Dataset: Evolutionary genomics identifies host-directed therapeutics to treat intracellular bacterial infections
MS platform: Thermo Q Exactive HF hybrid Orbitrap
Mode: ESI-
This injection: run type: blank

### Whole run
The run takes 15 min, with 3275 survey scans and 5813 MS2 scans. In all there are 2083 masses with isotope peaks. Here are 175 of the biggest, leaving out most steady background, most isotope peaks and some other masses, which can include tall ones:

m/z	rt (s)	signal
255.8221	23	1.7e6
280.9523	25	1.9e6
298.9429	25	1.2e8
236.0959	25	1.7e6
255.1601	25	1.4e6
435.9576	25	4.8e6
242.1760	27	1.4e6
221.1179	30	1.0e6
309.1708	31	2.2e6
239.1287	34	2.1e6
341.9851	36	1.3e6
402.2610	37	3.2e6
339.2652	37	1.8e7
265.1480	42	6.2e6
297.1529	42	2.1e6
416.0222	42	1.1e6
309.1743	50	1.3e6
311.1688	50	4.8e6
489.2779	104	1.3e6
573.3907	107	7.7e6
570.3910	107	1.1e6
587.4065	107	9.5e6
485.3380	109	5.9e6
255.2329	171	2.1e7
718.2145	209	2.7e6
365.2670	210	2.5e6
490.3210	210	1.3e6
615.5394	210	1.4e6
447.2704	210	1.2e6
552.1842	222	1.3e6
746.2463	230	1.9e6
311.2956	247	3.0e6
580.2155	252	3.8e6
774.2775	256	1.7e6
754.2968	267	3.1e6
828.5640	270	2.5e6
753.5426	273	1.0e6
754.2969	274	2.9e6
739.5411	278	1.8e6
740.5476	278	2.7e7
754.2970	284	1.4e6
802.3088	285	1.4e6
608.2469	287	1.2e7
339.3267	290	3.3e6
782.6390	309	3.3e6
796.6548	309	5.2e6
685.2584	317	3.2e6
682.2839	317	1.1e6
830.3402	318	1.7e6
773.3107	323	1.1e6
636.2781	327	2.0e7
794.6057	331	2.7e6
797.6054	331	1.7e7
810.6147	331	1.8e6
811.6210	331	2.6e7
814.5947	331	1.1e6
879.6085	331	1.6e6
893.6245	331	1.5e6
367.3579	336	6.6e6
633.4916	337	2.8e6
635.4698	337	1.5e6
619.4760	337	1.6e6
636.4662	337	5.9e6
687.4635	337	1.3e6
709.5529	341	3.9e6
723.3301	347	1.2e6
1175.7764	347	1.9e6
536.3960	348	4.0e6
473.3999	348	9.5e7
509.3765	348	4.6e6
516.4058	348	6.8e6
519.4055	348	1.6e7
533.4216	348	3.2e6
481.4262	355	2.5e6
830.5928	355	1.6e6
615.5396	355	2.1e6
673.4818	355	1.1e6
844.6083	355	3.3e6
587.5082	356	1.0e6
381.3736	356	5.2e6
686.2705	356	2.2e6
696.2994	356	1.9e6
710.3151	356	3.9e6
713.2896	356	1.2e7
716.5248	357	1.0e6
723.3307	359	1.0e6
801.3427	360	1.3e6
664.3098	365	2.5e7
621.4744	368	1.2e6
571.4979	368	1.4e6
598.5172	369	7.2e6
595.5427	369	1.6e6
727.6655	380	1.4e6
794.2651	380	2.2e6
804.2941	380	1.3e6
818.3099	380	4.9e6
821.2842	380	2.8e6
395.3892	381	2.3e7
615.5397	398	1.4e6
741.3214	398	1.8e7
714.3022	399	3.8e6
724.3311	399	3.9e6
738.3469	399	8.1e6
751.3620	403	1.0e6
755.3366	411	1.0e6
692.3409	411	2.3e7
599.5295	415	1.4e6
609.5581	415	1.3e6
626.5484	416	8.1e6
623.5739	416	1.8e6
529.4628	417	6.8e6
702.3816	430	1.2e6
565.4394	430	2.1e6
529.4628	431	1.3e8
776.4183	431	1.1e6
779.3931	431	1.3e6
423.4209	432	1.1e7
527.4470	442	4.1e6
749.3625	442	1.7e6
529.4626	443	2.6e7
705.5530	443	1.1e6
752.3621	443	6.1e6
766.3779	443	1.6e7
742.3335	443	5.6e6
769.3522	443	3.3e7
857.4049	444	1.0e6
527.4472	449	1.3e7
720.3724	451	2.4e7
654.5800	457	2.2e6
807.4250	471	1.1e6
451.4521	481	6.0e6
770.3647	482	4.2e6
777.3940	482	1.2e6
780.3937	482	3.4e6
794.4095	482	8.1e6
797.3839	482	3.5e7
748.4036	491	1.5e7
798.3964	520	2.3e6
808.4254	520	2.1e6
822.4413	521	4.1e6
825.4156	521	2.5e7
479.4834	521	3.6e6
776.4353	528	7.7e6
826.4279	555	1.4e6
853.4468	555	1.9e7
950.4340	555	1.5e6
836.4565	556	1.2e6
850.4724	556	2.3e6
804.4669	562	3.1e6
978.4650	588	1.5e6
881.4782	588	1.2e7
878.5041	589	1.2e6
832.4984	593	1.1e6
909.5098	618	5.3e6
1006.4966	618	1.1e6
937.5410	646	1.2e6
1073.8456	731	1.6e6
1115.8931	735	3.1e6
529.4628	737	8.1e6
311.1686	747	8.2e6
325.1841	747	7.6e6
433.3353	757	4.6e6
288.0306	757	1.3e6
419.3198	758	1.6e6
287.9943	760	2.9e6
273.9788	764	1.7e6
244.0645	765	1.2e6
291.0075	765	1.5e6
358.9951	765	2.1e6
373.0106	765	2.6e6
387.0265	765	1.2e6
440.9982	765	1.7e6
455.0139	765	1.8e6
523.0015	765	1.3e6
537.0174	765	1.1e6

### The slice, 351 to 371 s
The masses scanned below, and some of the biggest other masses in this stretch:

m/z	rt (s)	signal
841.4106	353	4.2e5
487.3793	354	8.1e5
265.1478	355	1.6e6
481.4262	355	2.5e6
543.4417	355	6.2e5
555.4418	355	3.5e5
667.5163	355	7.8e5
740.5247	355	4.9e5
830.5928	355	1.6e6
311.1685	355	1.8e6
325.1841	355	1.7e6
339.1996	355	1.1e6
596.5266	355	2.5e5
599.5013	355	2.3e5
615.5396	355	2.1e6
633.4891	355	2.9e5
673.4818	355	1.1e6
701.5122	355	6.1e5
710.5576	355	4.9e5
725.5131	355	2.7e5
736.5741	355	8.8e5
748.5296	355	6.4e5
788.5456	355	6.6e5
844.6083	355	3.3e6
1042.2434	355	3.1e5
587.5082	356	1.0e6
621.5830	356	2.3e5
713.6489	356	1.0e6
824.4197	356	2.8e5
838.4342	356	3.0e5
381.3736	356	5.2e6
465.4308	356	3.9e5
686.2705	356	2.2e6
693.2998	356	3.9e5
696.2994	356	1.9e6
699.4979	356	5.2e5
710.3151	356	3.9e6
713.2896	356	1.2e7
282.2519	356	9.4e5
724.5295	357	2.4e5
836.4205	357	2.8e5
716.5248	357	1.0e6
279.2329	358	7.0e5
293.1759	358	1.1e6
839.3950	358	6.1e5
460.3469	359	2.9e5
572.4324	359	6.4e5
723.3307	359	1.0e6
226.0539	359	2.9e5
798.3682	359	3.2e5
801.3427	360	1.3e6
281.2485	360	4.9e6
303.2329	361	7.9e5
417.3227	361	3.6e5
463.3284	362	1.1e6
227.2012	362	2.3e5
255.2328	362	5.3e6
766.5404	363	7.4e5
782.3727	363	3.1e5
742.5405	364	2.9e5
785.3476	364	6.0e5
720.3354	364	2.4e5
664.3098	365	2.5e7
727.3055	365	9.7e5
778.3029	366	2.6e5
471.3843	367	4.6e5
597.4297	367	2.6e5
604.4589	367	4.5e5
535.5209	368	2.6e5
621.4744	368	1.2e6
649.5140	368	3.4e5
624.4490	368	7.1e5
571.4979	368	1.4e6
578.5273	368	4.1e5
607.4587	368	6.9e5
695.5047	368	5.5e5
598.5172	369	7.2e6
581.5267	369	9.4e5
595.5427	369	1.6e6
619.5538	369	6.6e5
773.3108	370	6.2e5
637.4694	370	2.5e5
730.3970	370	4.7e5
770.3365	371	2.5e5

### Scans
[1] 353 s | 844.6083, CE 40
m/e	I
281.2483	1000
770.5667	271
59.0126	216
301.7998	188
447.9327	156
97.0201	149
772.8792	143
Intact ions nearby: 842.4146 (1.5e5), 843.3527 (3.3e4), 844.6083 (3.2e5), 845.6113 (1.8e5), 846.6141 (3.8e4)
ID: phosphatidylcholine; PC 18:1_18:1; C44H84NO8P; [M+CH3COO]-. Chain lengths come from the fragments; sn-positions and double-bond positions are open.
Peak assignments:
281.2483 C18H33O2-

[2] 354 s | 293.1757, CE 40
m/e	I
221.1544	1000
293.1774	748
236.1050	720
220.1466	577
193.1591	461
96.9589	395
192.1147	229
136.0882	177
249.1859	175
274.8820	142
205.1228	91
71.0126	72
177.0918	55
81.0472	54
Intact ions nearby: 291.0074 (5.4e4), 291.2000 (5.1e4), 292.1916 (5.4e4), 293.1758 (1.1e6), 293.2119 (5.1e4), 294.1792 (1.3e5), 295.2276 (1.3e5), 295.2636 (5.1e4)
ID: Precursor ion composition C17H25O4-; no structure assigned.
Peak assignments:
293.1774 C17H25O4- precursor
249.1859 C16H25O2-
236.1050 C13H16O4-•
221.1544 C14H21O2-
220.1466 C14H20O2-•
205.1228 C13H17O2-
193.1591 C13H21O-
192.1147 C12H16O2-•
177.0918 C11H13O2-

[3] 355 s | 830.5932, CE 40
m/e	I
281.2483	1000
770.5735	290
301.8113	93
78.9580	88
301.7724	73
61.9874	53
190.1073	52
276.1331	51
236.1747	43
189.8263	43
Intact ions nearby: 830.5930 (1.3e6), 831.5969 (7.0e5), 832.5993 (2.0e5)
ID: Appears at about the same time as scan 1, and together they fit one molecule, C44H84NO8P, as [M+CH3COO]- there and [M+HCOO]- here. Level 3: PC 18:1_18:1 | C44H84NO8P | [M+HCOO]-.
Peak assignments:
770.5735 C43H81NO8P-
281.2483 C18H33O2-

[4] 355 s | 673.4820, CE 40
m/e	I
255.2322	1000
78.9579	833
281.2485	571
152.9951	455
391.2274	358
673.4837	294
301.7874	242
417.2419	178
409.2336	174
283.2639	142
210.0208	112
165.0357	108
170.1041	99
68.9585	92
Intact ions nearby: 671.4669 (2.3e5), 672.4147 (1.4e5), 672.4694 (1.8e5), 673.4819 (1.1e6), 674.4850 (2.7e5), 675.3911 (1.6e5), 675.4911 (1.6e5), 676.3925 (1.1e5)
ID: Fragments are those of a phosphatidic acid. Mass fits PA 16:0_18:1, C37H71O8P, as [M-H]-.
Peak assignments:
673.4837 C37H70O8P- precursor
417.2419 C21H38O6P-
283.2639 C18H35O2-
281.2485 C18H33O2-
255.2322 C16H31O2-
152.9951 C3H6O5P-

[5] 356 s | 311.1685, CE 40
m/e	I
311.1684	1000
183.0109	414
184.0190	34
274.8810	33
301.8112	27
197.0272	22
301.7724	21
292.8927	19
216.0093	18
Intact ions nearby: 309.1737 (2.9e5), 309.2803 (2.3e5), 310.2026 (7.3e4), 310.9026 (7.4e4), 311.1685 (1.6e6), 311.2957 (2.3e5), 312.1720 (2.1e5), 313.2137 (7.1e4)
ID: Best ion formula, uncertain: C17H27O3S-. This scan alone may not settle the call.

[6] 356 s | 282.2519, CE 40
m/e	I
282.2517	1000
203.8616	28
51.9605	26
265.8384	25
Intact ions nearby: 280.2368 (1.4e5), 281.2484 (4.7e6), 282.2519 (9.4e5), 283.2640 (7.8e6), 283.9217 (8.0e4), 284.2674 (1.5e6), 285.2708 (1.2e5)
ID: Best ion formula, uncertain: C18H33O2-. What was isolated is the M+1 isotope of that ion.

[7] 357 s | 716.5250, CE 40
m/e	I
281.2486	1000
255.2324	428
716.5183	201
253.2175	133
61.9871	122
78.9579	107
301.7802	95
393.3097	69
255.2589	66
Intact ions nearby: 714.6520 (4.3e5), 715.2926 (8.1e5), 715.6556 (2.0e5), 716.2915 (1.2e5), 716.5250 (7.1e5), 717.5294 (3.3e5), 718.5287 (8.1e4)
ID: The ion is C39H75NO8P-. Estimated probability 1.00.
Peak assignments:
716.5183 C39H75NO8P- precursor
281.2486 C18H33O2-
255.2324 C16H31O2-
253.2175 C16H29O2-

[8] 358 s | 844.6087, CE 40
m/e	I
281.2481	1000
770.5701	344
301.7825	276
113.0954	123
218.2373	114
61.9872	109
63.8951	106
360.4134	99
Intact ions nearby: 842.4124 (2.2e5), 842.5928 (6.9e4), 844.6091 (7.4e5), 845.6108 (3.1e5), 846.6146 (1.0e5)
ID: The fragments point to phosphatidylcholine: PC 18:1_18:1, C44H84NO8P, [M+CH3COO]-.
Peak assignments:
770.5701 C43H81NO8P-
281.2481 C18H33O2-

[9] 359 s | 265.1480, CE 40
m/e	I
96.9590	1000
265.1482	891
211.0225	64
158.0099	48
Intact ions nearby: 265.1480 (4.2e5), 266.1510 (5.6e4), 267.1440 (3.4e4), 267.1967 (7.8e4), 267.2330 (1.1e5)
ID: Best ion formula, uncertain: C12H25O4S-.

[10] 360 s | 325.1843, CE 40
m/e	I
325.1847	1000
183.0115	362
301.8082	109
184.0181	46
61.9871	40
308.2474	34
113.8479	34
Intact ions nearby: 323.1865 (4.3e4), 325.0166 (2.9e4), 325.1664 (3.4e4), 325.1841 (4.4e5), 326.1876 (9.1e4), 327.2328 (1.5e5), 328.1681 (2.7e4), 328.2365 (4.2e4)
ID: Best ion formula, uncertain: C18H29O3S-. Estimated probability 0.82. Likely class: Benzene and substituted derivatives.
Peak assignments:
325.1847 C18H29O3S- precursor
183.0115 C8H7O3S-

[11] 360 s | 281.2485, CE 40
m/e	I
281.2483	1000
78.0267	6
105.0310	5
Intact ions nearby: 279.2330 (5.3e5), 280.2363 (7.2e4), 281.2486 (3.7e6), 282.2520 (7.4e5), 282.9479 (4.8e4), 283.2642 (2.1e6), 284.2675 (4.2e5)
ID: Best ion formula, uncertain: C18H33O2-. This scan alone may not settle the call.

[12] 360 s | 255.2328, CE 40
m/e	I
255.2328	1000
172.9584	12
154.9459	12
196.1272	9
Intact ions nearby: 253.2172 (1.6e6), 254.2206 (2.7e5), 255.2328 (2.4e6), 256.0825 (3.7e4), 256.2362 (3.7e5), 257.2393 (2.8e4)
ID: Best ion formula, uncertain: C16H31O2-.

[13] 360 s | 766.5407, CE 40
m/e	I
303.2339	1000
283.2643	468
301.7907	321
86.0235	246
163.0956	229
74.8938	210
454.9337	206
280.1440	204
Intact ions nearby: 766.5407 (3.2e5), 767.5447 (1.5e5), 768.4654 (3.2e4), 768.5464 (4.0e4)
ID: Best ion formula, uncertain: C43H77NO8P-. Estimated probability 0.69.
Peak assignments:
303.2339 C20H31O2-
283.2643 C18H35O2-

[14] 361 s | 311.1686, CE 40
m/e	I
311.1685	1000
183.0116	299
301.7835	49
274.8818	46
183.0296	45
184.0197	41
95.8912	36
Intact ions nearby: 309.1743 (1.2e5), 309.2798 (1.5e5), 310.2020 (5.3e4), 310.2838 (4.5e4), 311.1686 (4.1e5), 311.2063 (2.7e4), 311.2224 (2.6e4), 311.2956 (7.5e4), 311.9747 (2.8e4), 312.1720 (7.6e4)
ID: Best ion formula, uncertain: C17H27O3S-. Estimated probability 0.74.
Peak assignments:
311.1685 C17H27O3S- precursor
184.0197 C8H8O3S-•
183.0116 C8H7O3S-
Ranked candidates for C17H28O3S [M-H]-:
4-undecan-3-ylbenzenesulfonic acid, CCCCCCCCC(CC)c1ccc(S(=O)(=O)O)cc1: 22%
C11-LAS, CCCCCCC(CCCC)c1ccc(S(=O)(=O)O)cc1: 14%
4-undecylbenzenesulfonic acid, CCCCCCCCCCCc1ccc(S(=O)(=O)O)cc1: 10%
4-undecan-2-ylbenzenesulfonic acid, CCCCCCCCCC(C)c1ccc(S(=O)(=O)O)cc1: 4%
not listed: 50%

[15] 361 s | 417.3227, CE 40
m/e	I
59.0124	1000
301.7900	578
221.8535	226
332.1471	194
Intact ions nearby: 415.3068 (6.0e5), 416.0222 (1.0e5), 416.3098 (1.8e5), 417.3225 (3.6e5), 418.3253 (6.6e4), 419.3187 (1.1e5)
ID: Best ion formula, uncertain: C23H45O6-. This ion alone may not settle the call.

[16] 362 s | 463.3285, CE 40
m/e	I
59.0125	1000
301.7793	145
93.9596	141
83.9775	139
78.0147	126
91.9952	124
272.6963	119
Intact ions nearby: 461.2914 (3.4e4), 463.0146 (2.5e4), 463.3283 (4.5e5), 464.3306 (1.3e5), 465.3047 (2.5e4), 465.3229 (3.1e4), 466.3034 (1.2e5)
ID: Best ion formula, uncertain: C24H47O8-. This scan alone may not settle the call.

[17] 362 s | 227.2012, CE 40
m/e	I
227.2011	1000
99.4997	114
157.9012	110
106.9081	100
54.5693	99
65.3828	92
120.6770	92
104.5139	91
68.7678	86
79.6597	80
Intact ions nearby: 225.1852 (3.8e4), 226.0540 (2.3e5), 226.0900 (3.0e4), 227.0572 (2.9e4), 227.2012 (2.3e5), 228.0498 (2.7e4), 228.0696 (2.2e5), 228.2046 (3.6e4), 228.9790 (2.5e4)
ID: The ion is C14H27O2-. Possibly formed in the source.

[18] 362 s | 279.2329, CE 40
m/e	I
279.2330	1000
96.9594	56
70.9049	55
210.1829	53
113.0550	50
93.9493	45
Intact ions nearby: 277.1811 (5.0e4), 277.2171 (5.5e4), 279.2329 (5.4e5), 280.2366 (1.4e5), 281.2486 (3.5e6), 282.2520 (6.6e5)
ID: Best ion formula, uncertain: C18H31O2-.

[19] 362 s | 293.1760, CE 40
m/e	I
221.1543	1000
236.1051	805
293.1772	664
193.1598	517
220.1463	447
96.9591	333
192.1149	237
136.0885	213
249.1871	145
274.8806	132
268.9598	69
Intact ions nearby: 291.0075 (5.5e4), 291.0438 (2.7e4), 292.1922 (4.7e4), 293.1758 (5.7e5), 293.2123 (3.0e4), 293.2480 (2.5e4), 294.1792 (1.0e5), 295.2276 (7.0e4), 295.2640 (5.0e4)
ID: Precursor loses CO2 to 249.1871. Tentative formulas, best first: C17H25O4- 0.89. Under C17H25O4-: peaks explained: 221.1543 C14H21O2-, 193.1598 C13H21O-. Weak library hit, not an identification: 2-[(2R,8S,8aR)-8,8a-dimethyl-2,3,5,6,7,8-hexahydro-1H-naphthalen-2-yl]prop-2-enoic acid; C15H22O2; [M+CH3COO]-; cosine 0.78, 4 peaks.

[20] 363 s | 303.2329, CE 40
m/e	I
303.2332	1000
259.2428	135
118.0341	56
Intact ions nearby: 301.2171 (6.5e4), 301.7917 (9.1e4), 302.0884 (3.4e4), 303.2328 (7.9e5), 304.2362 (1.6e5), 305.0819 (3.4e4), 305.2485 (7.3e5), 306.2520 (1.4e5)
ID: Ion C20H31O2-, likely [M-H]- of C20H32O2; structure open. This scan alone may not settle the call. Estimated probability 0.83.
Peak assignments:
303.2332 C20H31O2- precursor
259.2428 C19H31-

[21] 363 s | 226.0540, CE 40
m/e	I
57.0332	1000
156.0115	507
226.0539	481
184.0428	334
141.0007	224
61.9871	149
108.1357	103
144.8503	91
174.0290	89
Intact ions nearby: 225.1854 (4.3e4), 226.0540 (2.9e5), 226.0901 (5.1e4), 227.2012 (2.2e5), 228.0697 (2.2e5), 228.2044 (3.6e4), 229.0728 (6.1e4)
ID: Best ion formula, uncertain: C10H12NO3S-. This scan alone may not settle the call.

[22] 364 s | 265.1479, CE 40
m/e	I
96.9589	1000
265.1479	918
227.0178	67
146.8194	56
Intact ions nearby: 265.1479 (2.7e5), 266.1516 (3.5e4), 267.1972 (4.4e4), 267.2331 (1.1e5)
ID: Best ion formula, uncertain: C12H25O4S-. This scan alone may not settle the call.

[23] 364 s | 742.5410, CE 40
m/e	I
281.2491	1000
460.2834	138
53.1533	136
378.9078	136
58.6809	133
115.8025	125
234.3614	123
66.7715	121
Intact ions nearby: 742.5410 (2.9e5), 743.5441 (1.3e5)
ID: Best ion formula, uncertain: C41H77NO8P-. Estimated probability 0.62.
Peak assignments:
460.2834 C23H43NO6P-
281.2491 C18H33O2-

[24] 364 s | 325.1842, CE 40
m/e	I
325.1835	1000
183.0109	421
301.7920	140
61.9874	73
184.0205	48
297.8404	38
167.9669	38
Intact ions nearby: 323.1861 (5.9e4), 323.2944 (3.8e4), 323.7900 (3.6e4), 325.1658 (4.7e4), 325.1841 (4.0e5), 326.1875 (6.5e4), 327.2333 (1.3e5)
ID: Best ion formula, uncertain: C18H29O3S-.

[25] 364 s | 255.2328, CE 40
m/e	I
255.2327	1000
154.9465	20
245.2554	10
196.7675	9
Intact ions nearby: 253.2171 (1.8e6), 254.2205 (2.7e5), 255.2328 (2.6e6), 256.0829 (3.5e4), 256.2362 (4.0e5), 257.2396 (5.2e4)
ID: Best ion formula, uncertain: C16H31O2-.

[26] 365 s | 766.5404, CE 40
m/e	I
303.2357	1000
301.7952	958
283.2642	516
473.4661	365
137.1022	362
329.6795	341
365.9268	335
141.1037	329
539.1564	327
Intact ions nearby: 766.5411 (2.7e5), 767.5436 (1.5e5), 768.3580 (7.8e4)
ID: Best ion formula, uncertain: C43H77NO8P-. Some main peaks are unassigned, so the spectrum may be mixed.

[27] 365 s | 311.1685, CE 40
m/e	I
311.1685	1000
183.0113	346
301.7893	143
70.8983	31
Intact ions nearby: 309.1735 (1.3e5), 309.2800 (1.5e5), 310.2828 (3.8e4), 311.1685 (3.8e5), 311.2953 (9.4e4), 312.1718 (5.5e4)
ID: Ion C17H27O3S-, likely [M-H]- of C17H28O3S; structure open. Estimated probability 0.71.
Peak assignments:
311.1685 C17H27O3S- precursor
183.0113 C8H7O3S-
Ranked candidates for C17H28O3S [M-H]-:
C11-LAS, CCCCCCC(CCCC)c1ccc(S(=O)(=O)O)cc1: 18%
4-undecan-3-ylbenzenesulfonic acid, CCCCCCCCC(CC)c1ccc(S(=O)(=O)O)cc1: 10%
4-undecylbenzenesulfonic acid, CCCCCCCCCCCc1ccc(S(=O)(=O)O)cc1: 5%
not listed: 67%

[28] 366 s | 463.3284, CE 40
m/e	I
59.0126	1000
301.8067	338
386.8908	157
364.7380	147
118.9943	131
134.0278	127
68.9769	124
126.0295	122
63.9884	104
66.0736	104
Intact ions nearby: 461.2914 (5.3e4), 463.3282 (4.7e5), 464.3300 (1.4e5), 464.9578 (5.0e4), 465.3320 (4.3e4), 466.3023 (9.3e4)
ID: Best ion formula, uncertain: C24H47O8-. This scan alone may not settle the call. Some main peaks are unassigned, so the spectrum may be mixed.

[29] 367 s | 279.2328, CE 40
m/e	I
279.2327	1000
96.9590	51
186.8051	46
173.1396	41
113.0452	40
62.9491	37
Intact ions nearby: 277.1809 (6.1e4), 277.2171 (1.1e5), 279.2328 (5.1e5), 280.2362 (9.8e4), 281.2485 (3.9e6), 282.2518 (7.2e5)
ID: Best ion formula, uncertain: C18H31O2-.

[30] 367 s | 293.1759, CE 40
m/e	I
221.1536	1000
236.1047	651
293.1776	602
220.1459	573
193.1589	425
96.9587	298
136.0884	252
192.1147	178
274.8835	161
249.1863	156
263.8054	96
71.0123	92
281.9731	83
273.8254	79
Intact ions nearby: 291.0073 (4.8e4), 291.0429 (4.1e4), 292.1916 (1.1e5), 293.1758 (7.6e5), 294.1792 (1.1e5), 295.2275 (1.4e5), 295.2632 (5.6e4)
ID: Best ion formula, uncertain: C17H25O4-. The call may need more than this one scan. Estimated probability 0.83.
Peak assignments:
293.1776 C17H25O4- precursor
249.1863 C16H25O2-
236.1047 C13H16O4-•
220.1459 C14H20O2-•
193.1589 C13H21O-
192.1147 C12H16O2-•
136.0884 C9H12O-•

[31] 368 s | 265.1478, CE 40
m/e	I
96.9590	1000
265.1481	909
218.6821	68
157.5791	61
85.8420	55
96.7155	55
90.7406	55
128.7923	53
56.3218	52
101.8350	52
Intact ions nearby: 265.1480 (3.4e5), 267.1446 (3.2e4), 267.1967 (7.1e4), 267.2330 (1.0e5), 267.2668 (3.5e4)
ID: Best ion formula, uncertain: C12H25O4S-. This scan alone may not settle the call.

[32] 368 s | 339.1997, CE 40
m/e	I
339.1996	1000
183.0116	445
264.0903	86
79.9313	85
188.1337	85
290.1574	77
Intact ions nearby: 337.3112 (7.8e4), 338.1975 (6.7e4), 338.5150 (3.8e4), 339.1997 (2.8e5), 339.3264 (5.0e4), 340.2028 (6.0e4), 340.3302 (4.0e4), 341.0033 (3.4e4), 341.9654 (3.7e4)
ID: Tentative formulas, best first: C19H31O3S- 0.13.

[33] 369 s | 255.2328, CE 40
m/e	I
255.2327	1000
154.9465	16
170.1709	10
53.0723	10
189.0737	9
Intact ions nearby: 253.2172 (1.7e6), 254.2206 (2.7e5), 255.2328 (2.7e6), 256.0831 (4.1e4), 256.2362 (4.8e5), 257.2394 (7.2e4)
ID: Best ion formula, uncertain: C16H31O2-.

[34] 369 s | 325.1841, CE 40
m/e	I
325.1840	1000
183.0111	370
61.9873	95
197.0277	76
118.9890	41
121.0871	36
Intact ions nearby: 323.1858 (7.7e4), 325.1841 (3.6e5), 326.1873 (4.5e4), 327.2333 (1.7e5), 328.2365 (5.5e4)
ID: Best ion formula, uncertain: C18H29O3S-.

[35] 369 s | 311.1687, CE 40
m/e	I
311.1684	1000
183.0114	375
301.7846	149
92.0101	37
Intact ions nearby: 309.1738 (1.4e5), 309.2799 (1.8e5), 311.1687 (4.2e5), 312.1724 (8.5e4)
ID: [M-H]- of C17H28O3S; probably C11-LAS, CCCCCCC(CCCC)c1ccc(S(=O)(=O)O)cc1 or a near isomer. Estimated probability 0.72.
Peak assignments:
311.1684 C17H27O3S- precursor
183.0114 C8H7O3S-
Ranked candidates for C17H28O3S [M-H]-:
C11-LAS, CCCCCCC(CCCC)c1ccc(S(=O)(=O)O)cc1: 28%
4-undecan-3-ylbenzenesulfonic acid, CCCCCCCCC(CC)c1ccc(S(=O)(=O)O)cc1: 14%
4-undecylbenzenesulfonic acid, CCCCCCCCCCCc1ccc(S(=O)(=O)O)cc1: 5%
not listed: 53%

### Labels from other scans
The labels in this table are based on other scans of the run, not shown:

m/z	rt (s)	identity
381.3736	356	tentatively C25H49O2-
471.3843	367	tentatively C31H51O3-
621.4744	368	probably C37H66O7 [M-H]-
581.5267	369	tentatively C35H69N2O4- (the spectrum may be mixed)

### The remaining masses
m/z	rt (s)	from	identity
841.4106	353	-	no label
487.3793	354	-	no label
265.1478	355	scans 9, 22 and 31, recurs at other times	tentatively C12H25O4S- (perhaps background, or a peak's tail)
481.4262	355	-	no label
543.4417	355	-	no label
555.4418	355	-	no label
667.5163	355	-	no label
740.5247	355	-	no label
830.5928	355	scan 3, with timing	probably [M+HCOO]- of the molecule that gives 844.6083 (PC 18:1_18:1)
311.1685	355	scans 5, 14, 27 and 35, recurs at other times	likely C11-LAS or an isomer, C17H28O3S [M-H]-, usually a lab contaminant (perhaps background, or a peak's tail)
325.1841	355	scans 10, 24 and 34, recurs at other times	tentatively C18H29O3S- (perhaps background, or a peak's tail)
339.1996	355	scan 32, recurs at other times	no label (perhaps background, or a peak's tail)
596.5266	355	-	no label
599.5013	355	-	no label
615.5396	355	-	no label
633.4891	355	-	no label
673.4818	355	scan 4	PA 16:0_18:1, C37H71O8P [M-H]-
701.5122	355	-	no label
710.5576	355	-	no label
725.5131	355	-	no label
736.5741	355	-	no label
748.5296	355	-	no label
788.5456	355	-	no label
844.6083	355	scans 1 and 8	PC 18:1_18:1, C44H84NO8P [M+CH3COO]-
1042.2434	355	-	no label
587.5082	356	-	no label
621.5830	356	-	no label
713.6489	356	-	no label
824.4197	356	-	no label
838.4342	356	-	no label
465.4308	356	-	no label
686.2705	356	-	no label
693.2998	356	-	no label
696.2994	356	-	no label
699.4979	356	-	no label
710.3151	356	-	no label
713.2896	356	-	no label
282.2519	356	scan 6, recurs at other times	perhaps an isotope peak of C18H33O2- (perhaps background, or a peak's tail)
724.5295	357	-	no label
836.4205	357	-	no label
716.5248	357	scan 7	C39H75NO8P-
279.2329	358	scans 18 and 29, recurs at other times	tentatively C18H31O2- (perhaps background, or a peak's tail)
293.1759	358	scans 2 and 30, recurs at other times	C17H25O4- (perhaps background, or a peak's tail)
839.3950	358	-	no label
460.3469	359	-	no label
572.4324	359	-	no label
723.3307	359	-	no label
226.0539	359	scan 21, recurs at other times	tentatively C10H12NO3S- (perhaps background, or a peak's tail)
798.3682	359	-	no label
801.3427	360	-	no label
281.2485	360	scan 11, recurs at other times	tentatively C18H33O2- (perhaps background, or a peak's tail)
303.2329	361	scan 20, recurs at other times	probably C20H32O2 [M-H]- (perhaps background, or a peak's tail)
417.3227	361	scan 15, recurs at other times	tentatively C23H45O6- (perhaps background, or a peak's tail)
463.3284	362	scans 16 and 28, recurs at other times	tentatively C24H47O8- (perhaps background, or a peak's tail)
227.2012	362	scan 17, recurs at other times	probably C14H27O2- (perhaps background, or a peak's tail)
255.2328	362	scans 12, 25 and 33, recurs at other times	tentatively C16H31O2- (perhaps background, or a peak's tail)
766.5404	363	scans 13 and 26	tentatively C43H77NO8P-
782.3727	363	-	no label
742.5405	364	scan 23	tentatively C41H77NO8P-
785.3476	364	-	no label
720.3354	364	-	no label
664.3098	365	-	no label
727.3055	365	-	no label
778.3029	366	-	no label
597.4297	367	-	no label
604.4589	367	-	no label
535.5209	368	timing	probably [M-H]- of the molecule that gives 581.5267 (tentatively C34H68N2O2)
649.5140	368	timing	probably [M+HCOO+HCOONa]- of the molecule that gives 581.5267 (tentatively C34H68N2O2)
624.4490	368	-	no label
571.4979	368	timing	probably [M+Cl]- of the molecule that gives 581.5267 (tentatively C34H68N2O2)
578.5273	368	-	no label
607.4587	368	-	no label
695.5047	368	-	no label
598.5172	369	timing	probably [M+NO3]- of the molecule that gives 581.5267 (tentatively C34H68N2O2)
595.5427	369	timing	probably [M+CH3COO]- of the molecule that gives 581.5267 (tentatively C34H68N2O2)
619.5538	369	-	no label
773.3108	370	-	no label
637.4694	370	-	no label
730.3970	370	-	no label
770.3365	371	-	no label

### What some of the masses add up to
- At 355 s, 2 masses probably come from one molecule, PC 18:1_18:1 (C44H84NO8P): 844.6083 [M+CH3COO]- and 830.5928 [M+HCOO]-.
- At 369 s, 6 masses probably come from one molecule, C34H68N2O2: 581.5267 [M+HCOO]-, 535.5209 [M-H]-, 595.5427 [M+CH3COO]-, 571.4979 [M+Cl]-, 598.5172 [M+NO3]- and 649.5140 [M+HCOO+HCOONa]-.